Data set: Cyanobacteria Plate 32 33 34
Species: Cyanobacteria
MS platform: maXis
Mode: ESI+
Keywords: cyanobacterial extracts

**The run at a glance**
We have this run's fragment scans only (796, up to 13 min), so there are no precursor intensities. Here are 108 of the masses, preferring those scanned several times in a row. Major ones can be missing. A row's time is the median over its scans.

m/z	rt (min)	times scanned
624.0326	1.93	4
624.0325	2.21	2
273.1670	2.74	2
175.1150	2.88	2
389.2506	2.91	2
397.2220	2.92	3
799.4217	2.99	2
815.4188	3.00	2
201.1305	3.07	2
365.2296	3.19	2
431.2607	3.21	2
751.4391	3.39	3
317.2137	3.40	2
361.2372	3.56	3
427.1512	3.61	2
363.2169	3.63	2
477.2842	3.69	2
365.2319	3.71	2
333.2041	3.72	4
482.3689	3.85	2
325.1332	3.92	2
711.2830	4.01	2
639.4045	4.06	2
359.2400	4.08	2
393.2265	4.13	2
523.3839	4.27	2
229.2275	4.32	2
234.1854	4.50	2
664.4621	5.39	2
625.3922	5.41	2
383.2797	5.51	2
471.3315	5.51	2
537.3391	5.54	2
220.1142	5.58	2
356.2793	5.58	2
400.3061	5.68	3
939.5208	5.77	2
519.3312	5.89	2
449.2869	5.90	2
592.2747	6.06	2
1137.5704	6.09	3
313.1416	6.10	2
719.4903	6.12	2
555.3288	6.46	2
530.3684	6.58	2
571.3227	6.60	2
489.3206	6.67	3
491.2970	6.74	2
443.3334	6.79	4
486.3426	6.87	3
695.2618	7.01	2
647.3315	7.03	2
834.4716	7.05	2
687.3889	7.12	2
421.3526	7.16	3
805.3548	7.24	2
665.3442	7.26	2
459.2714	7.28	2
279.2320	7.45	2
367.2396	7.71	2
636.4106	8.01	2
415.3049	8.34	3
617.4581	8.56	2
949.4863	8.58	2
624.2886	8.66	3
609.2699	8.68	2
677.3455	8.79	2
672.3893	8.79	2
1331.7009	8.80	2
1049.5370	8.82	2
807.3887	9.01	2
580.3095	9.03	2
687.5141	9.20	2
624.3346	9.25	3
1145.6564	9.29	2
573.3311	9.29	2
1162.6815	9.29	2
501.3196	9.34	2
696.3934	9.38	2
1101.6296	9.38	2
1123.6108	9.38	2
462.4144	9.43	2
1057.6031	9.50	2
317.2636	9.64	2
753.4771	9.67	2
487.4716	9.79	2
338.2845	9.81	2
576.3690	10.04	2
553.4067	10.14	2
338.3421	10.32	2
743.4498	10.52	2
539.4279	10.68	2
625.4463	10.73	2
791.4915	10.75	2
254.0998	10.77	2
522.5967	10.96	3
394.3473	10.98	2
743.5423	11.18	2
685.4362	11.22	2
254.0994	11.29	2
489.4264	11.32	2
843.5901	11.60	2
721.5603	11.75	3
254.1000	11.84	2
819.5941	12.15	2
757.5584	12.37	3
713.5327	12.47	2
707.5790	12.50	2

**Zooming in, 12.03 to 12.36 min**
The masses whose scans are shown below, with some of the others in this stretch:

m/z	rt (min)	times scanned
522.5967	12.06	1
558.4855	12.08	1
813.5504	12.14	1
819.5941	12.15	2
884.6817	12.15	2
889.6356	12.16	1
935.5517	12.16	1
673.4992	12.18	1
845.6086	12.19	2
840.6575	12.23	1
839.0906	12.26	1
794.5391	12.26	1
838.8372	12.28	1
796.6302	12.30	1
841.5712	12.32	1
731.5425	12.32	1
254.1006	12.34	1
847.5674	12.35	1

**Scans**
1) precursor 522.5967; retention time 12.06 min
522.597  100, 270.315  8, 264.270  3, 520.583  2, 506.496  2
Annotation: The ion is C36H76N+.
Peaks: m/z 522.597 C36H76N+ (precursor) | m/z 270.315 C18H40N+

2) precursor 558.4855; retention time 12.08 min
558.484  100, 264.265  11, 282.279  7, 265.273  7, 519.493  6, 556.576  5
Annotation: Likely the lipid Cer 34:2;O2 (C34H65NO3, [M+Na]+).
Peaks: m/z 558.484 C34H65NNaO3+ (precursor) | m/z 282.279 C18H36NO+ | m/z 264.265 C16H35NNa+

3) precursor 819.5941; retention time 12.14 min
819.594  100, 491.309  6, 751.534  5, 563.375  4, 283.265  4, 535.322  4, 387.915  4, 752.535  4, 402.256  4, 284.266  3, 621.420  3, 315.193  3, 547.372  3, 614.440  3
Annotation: The ion is C46H84NaO10+. This ion alone may not settle the call.

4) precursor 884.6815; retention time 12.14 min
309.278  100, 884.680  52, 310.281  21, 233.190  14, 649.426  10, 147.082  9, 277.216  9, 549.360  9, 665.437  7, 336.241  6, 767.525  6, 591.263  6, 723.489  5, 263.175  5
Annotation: Best ion formula, uncertain: C50H94NO11+.
Peaks: m/z 884.680 C50H94NO11+ (precursor) | m/z 549.360 C28H53O10+ | m/z 309.278 C20H37O2+ | m/z 277.216 C18H29O2+ | m/z 233.190 C16H25O+

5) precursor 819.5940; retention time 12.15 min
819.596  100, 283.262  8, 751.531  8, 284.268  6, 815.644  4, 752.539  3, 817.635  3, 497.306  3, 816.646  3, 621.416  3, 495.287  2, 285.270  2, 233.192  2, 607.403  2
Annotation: The ion is C46H84NaO10+. This ion alone may not settle the call.

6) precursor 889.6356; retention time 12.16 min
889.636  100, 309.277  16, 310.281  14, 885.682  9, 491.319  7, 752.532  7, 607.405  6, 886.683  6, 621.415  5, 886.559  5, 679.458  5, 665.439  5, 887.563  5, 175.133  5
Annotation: Best ion formula, uncertain: C50H90NaO11+. This ion alone may not settle the call.

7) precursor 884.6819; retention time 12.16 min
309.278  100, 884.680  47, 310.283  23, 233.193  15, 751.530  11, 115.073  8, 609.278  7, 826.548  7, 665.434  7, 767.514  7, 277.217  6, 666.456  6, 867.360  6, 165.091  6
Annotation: Best ion formula, uncertain: C50H94NO11+.
Peaks: m/z 884.680 C50H94NO11+ (precursor) | m/z 309.278 C20H37O2+ | m/z 277.217 C18H29O2+ | m/z 165.091 C10H13O2+

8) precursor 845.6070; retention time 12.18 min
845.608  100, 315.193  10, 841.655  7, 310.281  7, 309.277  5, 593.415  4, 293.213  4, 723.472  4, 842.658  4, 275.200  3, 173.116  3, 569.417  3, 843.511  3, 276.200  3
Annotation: Best ion formula, uncertain: C48H86NaO10+. This ion alone may not settle the call.

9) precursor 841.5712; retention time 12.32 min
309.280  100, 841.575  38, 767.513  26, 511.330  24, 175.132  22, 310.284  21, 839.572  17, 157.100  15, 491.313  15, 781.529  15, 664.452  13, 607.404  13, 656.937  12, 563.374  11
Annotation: Low-mass fragments fit 157.100 C12H13+.

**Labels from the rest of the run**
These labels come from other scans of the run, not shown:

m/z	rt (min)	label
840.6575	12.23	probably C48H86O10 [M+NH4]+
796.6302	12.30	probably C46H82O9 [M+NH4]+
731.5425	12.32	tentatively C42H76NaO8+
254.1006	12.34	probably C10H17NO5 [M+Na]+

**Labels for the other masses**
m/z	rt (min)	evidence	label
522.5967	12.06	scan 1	C36H76N+
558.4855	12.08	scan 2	likely Cer 34:2;O2, C34H65NO3 [M+Na]+
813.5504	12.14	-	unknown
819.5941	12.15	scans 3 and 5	probably C46H84NaO10+
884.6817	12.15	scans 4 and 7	tentatively C50H94NO11+
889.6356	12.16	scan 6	tentatively C50H90NaO11+
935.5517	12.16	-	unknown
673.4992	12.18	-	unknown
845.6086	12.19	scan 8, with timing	probably [M+Na]+ of the molecule that gives 840.6575 (C48H86O10)
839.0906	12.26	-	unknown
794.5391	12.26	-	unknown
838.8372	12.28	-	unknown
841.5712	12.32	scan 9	unknown
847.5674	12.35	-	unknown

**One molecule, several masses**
- At 12.23 min, 2 masses probably come from one molecule, C48H86O10: 840.6575 [M+NH4]+ and 845.6086 [M+Na]+.